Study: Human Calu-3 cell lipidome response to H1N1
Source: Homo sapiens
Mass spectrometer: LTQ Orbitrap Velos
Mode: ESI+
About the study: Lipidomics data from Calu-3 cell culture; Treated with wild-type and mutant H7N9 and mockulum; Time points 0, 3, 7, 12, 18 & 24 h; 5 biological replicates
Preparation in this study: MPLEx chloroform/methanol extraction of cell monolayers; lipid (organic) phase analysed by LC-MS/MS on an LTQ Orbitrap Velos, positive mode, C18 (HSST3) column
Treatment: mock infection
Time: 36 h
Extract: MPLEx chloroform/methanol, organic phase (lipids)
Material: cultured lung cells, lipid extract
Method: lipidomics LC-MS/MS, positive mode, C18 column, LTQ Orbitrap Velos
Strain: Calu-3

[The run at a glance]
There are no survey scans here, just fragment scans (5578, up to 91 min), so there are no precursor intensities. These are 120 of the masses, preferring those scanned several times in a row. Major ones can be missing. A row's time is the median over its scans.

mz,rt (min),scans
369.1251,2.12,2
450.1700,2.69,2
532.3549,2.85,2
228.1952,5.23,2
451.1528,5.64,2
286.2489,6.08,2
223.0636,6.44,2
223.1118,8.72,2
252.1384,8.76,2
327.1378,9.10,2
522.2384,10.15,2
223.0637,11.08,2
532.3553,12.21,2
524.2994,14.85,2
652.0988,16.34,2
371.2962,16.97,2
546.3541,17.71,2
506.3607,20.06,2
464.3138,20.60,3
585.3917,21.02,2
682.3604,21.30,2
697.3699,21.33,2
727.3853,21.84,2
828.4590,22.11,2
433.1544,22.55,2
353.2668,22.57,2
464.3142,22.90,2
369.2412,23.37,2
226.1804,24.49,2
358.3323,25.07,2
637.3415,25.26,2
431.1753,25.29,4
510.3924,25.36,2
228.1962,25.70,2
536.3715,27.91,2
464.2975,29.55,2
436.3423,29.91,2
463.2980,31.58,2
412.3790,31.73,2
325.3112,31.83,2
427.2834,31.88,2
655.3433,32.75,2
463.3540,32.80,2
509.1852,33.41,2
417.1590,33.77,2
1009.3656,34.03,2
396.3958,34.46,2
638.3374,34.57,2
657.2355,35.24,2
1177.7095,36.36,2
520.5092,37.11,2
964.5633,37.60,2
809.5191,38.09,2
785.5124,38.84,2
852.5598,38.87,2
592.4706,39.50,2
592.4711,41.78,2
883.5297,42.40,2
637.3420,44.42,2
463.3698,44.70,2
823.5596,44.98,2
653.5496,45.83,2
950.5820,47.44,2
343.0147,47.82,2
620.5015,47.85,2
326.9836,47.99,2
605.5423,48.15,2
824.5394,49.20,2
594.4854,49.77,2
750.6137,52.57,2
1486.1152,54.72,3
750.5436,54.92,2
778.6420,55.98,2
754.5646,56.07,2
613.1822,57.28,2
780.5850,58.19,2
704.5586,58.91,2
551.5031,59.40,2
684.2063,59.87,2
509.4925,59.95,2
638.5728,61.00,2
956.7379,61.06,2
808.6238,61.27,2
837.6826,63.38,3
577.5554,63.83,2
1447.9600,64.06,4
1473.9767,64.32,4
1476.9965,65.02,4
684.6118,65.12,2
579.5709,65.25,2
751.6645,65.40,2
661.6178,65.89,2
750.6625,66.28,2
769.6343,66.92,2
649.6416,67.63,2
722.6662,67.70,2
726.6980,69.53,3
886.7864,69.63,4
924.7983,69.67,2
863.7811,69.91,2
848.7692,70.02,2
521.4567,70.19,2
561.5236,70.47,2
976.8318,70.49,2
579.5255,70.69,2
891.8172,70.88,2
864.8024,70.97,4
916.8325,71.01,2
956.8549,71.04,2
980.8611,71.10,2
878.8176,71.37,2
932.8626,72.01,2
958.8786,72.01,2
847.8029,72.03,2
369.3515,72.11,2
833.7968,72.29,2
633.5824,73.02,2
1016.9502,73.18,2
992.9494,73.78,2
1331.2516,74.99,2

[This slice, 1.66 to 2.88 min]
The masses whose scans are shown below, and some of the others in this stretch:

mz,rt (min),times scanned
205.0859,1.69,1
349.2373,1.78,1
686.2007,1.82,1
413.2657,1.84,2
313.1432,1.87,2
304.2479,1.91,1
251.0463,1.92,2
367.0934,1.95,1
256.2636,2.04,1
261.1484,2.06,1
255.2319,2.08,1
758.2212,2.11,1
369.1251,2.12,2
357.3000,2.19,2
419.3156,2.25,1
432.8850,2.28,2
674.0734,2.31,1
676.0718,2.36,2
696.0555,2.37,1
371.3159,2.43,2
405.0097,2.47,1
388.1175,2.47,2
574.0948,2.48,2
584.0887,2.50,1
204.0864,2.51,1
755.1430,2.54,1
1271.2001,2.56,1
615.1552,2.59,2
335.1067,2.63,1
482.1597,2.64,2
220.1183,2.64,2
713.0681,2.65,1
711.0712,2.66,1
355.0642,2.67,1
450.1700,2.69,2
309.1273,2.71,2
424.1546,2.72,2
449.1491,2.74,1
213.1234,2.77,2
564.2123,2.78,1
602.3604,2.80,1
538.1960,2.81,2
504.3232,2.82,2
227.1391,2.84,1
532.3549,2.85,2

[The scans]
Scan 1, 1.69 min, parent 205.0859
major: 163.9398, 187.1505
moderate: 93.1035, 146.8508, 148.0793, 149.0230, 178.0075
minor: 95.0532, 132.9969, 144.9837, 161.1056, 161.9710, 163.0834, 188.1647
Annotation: Likely inorganic or metal-containing ion. This scan alone may not settle the call.

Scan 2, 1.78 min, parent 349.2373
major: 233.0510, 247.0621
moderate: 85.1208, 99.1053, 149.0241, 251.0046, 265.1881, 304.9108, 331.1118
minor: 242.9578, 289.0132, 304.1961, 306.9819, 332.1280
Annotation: Ion formula probably C21H33O4+. Much of the strong signal is not assigned to this ion.

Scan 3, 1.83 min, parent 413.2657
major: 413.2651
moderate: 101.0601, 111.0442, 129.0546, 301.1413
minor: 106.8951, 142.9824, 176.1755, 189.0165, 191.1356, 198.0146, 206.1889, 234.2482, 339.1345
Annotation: [M+Na]+ of C24H38O4; a weak lead is Dioctyl Phthalate, CCCCCCCCOC(=O)c1ccccc1C(=O)OCCCCCCCC or something close to it. Class: Benzene and substituted derivatives.
Assigned peaks: 101.0601 C5H9O2+; 111.0442 C6H7O2+; 129.0546 C6H9O3+; 189.0165 C8H6NaO4+; 301.1413 C16H22NaO4+ loss of C8H16; 413.2651 C24H38NaO4+ (precursor)
Candidates for C24H38O4 [M+Na]+, with the chance of each: Dioctyl Phthalate, CCCCCCCCOC(=O)c1ccccc1C(=O)OCCCCCCCC (13%); Bis(2-ethylhexyl) terephthalate, CCCCC(CC)COC(=O)c1ccc(C(=O)OCC(CC)CCCC)cc1 (13%); bis(2-ethylhexyl) benzene-1,3-dicarboxylate, CCCCC(CC)COC(=O)c1cccc(C(=O)OCC(CC)CCCC)c1 (13%); Diisooctyl phthalate, CC(C)CCCCCOC(=O)c1ccccc1C(=O)OCCCCCC(C)C (5%); other (56%)

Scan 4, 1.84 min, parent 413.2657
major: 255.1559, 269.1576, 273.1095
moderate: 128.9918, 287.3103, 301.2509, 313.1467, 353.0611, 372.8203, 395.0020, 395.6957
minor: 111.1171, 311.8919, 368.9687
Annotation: The ion is C24H38NaO4+. This scan alone may not settle the call.

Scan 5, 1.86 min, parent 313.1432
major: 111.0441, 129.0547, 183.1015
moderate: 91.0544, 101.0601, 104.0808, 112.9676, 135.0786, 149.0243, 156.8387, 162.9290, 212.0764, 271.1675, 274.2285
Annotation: Ion formula probably C19H21O4+.
Assigned peaks: 91.0544 C7H7+; 101.0601 C5H9O2+; 111.0441 C6H7O2+; 129.0547 C6H9O3+ loss of C13H12O; 149.0243 C8H5O3+ loss of C11H16O; 183.1015 C10H15O3+ loss of C9H6O

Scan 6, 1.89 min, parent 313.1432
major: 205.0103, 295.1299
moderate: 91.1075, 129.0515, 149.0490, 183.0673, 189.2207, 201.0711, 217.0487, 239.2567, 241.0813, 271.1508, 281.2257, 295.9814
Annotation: Ion formula probably C19H21O4+. This scan alone may not settle the call. Much of the strong signal is not assigned to this ion.

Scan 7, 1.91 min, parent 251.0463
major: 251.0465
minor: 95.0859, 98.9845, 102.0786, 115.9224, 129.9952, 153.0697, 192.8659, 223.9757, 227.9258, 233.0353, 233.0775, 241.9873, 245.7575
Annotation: Likely inorganic or metal-containing ion.

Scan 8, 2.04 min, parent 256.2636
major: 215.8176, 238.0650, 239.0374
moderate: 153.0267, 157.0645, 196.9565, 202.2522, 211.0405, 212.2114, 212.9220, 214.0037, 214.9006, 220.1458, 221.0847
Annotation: Ion formula probably C16H34NO+. Much of the strong signal is not assigned to this ion.

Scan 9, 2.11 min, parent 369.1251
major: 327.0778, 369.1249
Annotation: Ion formula probably C21H22O4P+. Class: Organic phosphoric acids and derivatives.
Assigned peaks: 327.0778 C18H16O4P+ loss of C3H6; 369.1249 C21H22O4P+ (precursor)

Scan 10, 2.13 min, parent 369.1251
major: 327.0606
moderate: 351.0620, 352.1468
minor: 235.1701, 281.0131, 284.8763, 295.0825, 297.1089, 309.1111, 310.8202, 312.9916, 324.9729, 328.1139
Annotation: Ion formula probably C21H22O4P+. This scan alone may not settle the call. Much of the strong signal is not assigned to this ion.

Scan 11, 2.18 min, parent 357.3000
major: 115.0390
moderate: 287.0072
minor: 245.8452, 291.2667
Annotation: Ion formula probably C21H41O4+. Class: Fatty Acyls.
Assigned peaks: 115.0390 C5H7O3+

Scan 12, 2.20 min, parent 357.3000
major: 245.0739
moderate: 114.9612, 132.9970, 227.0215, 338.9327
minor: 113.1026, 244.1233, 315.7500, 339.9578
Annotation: Ion formula probably C21H41O4+. This scan alone may not settle the call. Much of the strong signal is not assigned to this ion.

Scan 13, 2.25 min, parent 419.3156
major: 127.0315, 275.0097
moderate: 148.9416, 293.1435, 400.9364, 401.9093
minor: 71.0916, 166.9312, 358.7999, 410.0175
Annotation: The ion is C26H43O4+. This scan alone may not settle the call. Much of the strong signal is not assigned to this ion.

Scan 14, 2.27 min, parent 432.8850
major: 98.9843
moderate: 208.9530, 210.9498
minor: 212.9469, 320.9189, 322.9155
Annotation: Likely inorganic or metal-containing ion.

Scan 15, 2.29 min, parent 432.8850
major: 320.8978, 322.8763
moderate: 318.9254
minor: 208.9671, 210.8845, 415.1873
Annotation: Likely inorganic or metal-containing ion. This scan alone may not settle the call.

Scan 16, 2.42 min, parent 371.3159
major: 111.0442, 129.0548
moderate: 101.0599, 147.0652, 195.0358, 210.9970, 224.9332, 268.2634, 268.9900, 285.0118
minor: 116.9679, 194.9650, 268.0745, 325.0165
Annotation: [M+H]+ of C22H42O4; a weak lead is Di(2-ethylhexyl) adipate, CCCCC(CC)COC(=O)CCCCC(=O)OCC(CC)CCCC or something close to it. Class: Fatty Acyls.
Assigned peaks: 101.0599 C5H9O2+; 111.0442 C6H7O2+; 129.0548 C6H9O3+; 147.0652 C6H11O4+
Candidates for C22H42O4 [M+H]+, with the chance of each: Di(2-ethylhexyl) adipate, CCCCC(CC)COC(=O)CCCCC(=O)OCC(CC)CCCC (37%); Dioctyl adipate, CCCCCCCCOC(=O)CCCCC(=O)OCCCCCCCC (5%); other (58%)

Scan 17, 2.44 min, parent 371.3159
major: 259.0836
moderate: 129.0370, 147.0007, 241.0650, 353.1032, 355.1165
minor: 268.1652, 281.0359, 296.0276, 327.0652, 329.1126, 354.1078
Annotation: The ion is C22H43O4+. This scan alone may not settle the call. Much of the strong signal is not assigned to this ion.

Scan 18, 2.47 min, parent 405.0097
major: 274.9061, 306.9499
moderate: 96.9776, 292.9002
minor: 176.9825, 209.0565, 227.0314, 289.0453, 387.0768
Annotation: Likely inorganic or metal-containing ion.

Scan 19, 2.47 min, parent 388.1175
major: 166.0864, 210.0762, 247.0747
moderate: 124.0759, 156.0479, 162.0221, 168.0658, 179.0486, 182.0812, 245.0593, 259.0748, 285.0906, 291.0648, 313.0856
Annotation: Likely O=C(O)CNC(=O)C(CS)NC(=O)CCC(NCc1ccco1)C(=O)O or a close isomer (C15H21N3O7S, [M+H]+). Class: Carboxylic acids and derivatives.
Assigned peaks: 124.0759 C7H10NO+; 156.0479 C7H10NOS+; 162.0221 C5H8NO3S+; 166.0864 C9H12NO2+; 168.0658 C8H10NO3+; 182.0812 C9H12NO3+; 210.0762 C10H12NO4+ loss of C5H10N2O3S; 245.0593 C9H13N2O4S+ loss of C6H9NO3; 247.0747 C9H15N2O4S+ loss of C6H7NO3; 259.0748 C10H15N2O4S+ loss of C5H7NO3; 285.0906 C12H17N2O4S+ loss of C3H5NO3; 291.0648 C10H15N2O6S+ loss of C5H7NO; 313.0856 C13H17N2O5S+ loss of C2H5NO2

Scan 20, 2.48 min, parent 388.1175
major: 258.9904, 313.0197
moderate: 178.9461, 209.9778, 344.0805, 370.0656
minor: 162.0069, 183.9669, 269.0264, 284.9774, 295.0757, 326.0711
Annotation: The ion is C15H22N3O7S+. This scan alone may not settle the call. Much of the strong signal is not assigned to this ion.

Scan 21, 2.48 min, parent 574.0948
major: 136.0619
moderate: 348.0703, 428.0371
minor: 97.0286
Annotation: Ion C16H26N5O14P2+, likely [M+H]+ of C16H25N5O14P2; structure open. Class: Purine nucleotides.
Assigned peaks: 97.0286 C5H5O2+; 136.0619 C5H6N5+; 428.0371 C10H16N5O10P2+ loss of C6H10O4
Candidates for C16H25N5O14P2 [M+H]+, with the chance of each: CC1OC(OP(=O)(O)OP(=O)(O)OCC2OC(n3cnc4c(N)ncnc43)C(O)C2O)C(O)C(O)C1O (17%); CC(OP(=O)(OCC1OC(n2cnc3c(N)ncnc32)C(O)C1O)OP(=O)(O)O)C(O)C(O)C(O)C=O (4%); other (79%)

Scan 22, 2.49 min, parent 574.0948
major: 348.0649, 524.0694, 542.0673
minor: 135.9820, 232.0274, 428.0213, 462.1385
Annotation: The ion is C16H26N5O14P2+. This scan alone may not settle the call.

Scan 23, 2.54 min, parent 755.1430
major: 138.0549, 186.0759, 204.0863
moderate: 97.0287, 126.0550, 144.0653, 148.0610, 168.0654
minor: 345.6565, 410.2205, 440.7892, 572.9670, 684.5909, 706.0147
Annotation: Low-mass fragments fit 144.0653 C6H10NO3+, 138.0549 C7H8NO2+, 126.0550 C6H8NO2+, 97.0287 C5H5O2+.

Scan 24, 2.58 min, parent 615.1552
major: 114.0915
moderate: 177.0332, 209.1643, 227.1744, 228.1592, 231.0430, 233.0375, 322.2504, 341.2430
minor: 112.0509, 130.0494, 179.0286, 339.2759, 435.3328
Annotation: Ion formula probably C20H32N4O16P+.
Assigned peaks: 112.0509 C4H6N3O+; 114.0915 C6H12NO+; 130.0494 C5H8NO3+; 209.1643 C12H21N2O+; 227.1744 C12H23N2O2+; 228.1592 C12H22NO3+
Candidates for C20H31N4O16P [M+H]+, with the chance of each: CMP-N-acetyl-beta-neuraminate, CC(=O)NC1C(O)CC(OP(=O)(O)OCC2OC(n3ccc(N)nc3=O)C(O)C2O)(C(=O)O)OC1C(O)C(O)CO (46%); other (54%)

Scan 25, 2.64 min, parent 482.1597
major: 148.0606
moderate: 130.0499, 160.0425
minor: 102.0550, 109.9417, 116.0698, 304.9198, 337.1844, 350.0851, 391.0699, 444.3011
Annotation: Low-mass fragments fit 130.0499 C5H8NO3+, 102.0550 C4H8NO2+.

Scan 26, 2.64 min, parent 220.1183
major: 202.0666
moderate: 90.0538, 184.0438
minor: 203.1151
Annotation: Ion formula probably C9H18NO5+. Much of the strong signal is not assigned to this ion.

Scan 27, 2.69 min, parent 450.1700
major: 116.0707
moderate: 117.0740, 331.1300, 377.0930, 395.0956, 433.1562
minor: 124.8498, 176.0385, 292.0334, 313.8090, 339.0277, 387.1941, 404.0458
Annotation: Ranked ion formulas (unconfirmed): C21H28N3O6S+ 0.20. Low-mass fragments fit 116.0707 C5H10NO2+.

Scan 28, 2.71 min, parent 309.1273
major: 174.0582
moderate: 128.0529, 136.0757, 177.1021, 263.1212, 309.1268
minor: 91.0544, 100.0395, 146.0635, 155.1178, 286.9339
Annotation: Likely benzylpenilloic acid, CC1(C)SC(CNC(=O)Cc2ccccc2)NC1C(=O)O (C15H20N2O3S, [M+H]+). Class: Carboxylic acids and derivatives.
Assigned peaks: 100.0395 C4H6NO2+; 128.0529 C6H10NS+ loss of C9H11NO3; 136.0757 C8H10NO+ loss of C7H11NO2S; 146.0635 C6H12NOS+ loss of C9H9NO2; 155.1178 C8H15N2O+ loss of C7H6O2S; 174.0582 C7H12NO2S+ loss of C8H9NO; 177.1021 C10H13N2O+ loss of C5H8O2S; 263.1212 C14H19N2OS+ loss of CH2O2; 309.1268 C15H21N2O3S+ (precursor)
Candidates for C15H20N2O3S [M+H]+, with the chance of each: benzylpenilloic acid, CC1(C)SC(CNC(=O)Cc2ccccc2)NC1C(=O)O (78%); other (22%)

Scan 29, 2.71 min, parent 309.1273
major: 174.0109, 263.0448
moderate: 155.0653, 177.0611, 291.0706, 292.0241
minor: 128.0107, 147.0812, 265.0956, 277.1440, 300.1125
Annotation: The ion is C15H21N2O3S+. This scan alone may not settle the call. Much of the strong signal is not assigned to this ion.

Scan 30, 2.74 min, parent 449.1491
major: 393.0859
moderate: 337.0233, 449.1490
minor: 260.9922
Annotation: Ion formula probably C19H31O8P2+. This scan alone may not settle the call.
Assigned peaks: 260.9922 C5H11O8P2+ loss of C14H20; 337.0233 C11H15O8P2+ loss of C8H16; 393.0859 C15H23O8P2+ loss of C4H8; 449.1490 C19H31O8P2+ (precursor)
Candidates for C19H30O8P2 [M+H]+, with the chance of each: CC(C)(C)c1ccc(OP2(=O)OCC3(COP(=O)(O)OC3)CO2)c(C(C)(C)C)c1 (32%); other (68%)

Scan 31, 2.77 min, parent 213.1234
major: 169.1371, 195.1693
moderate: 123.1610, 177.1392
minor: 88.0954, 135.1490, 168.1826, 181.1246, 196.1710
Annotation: The ion is C10H17N2O3+. This scan alone may not settle the call. Much of the strong signal is not assigned to this ion.

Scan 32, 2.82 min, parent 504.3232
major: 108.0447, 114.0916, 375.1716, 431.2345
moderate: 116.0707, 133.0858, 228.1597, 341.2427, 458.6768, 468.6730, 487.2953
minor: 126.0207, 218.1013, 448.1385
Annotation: Ion formula probably C29H47NO4P+. This scan alone may not settle the call.
Assigned peaks: 375.1716 C21H28O4P+ loss of C8H19N; 431.2345 C25H36O4P+ loss of C4H11N; 487.2953 C29H44O4P+ loss of NH3

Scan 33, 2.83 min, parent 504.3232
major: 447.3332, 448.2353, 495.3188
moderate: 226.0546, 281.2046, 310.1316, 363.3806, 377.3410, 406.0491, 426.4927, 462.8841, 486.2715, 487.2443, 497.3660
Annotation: Ion formula probably C29H47NO4P+. This scan alone may not settle the call.

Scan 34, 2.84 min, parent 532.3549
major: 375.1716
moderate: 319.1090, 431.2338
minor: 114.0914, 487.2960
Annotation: Ranked ion formulas (unconfirmed): C31H51NO4P+ 0.72; C33H46N3O3+ 0.09. The first would be C31H50NO4P as [M+H]+. Assuming C31H51NO4P+: fragment formulas: 431.2338 C25H36O4P+, 375.1716 C21H28O4P+, 319.1090 C17H20O4P+, 114.0914 C6H12NO+.

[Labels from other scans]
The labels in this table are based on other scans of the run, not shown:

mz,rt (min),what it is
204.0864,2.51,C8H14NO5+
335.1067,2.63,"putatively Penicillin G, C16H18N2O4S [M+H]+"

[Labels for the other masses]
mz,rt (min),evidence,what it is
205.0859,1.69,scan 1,probably an inorganic or metal-containing ion
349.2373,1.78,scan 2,tentatively C21H33O4+ (the spectrum may be mixed)
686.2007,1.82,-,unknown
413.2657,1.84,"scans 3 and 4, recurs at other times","tentatively Dioctyl Phthalate or an isomer, C24H38O4 [M+Na]+, usually a lab contaminant (perhaps background, or a peak's tail)"
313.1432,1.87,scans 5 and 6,tentatively C19H21O4+
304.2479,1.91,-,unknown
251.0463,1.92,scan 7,probably an inorganic or metal-containing ion
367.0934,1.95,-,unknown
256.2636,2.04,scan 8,tentatively C16H34NO+ (the spectrum may be mixed)
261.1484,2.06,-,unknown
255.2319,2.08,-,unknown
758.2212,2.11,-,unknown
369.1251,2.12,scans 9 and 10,tentatively C21H22O4P+
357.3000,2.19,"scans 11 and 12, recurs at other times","tentatively C21H41O4+ (perhaps background, or a peak's tail)"
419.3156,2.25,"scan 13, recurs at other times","probably C26H43O4+ (the spectrum may be mixed) (perhaps background, or a peak's tail)"
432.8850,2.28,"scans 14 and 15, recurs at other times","probably an inorganic or metal-containing ion (perhaps background, or a peak's tail)"
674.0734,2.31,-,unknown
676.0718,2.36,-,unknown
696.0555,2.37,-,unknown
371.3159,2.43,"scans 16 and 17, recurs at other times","tentatively Di(2-ethylhexyl) adipate or an isomer, C22H42O4 [M+H]+, usually a lab contaminant (perhaps background, or a peak's tail)"
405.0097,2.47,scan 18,probably an inorganic or metal-containing ion
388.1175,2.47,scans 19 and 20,"likely O=C(O)CNC(=O)C(CS)NC(=O)CCC(NCc1ccco1)C(=O)O or an isomer, C15H21N3O7S [M+H]+"
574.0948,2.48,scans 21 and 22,probably C16H25N5O14P2 [M+H]+
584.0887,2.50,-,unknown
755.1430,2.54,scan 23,unknown
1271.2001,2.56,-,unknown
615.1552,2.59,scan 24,tentatively C20H32N4O16P+
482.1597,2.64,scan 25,unknown
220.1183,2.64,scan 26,tentatively C9H18NO5+ (the spectrum may be mixed)
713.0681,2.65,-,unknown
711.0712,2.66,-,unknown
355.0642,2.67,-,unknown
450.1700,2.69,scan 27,unknown
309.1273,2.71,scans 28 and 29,"likely benzylpenilloic acid, C15H20N2O3S [M+H]+"
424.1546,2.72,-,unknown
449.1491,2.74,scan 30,tentatively C19H31O8P2+
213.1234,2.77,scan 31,probably C10H17N2O3+ (the spectrum may be mixed)
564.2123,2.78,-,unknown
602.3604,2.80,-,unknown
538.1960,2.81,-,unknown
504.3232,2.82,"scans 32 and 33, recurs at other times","tentatively C29H47NO4P+ (perhaps background, or a peak's tail)"
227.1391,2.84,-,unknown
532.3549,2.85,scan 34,unknown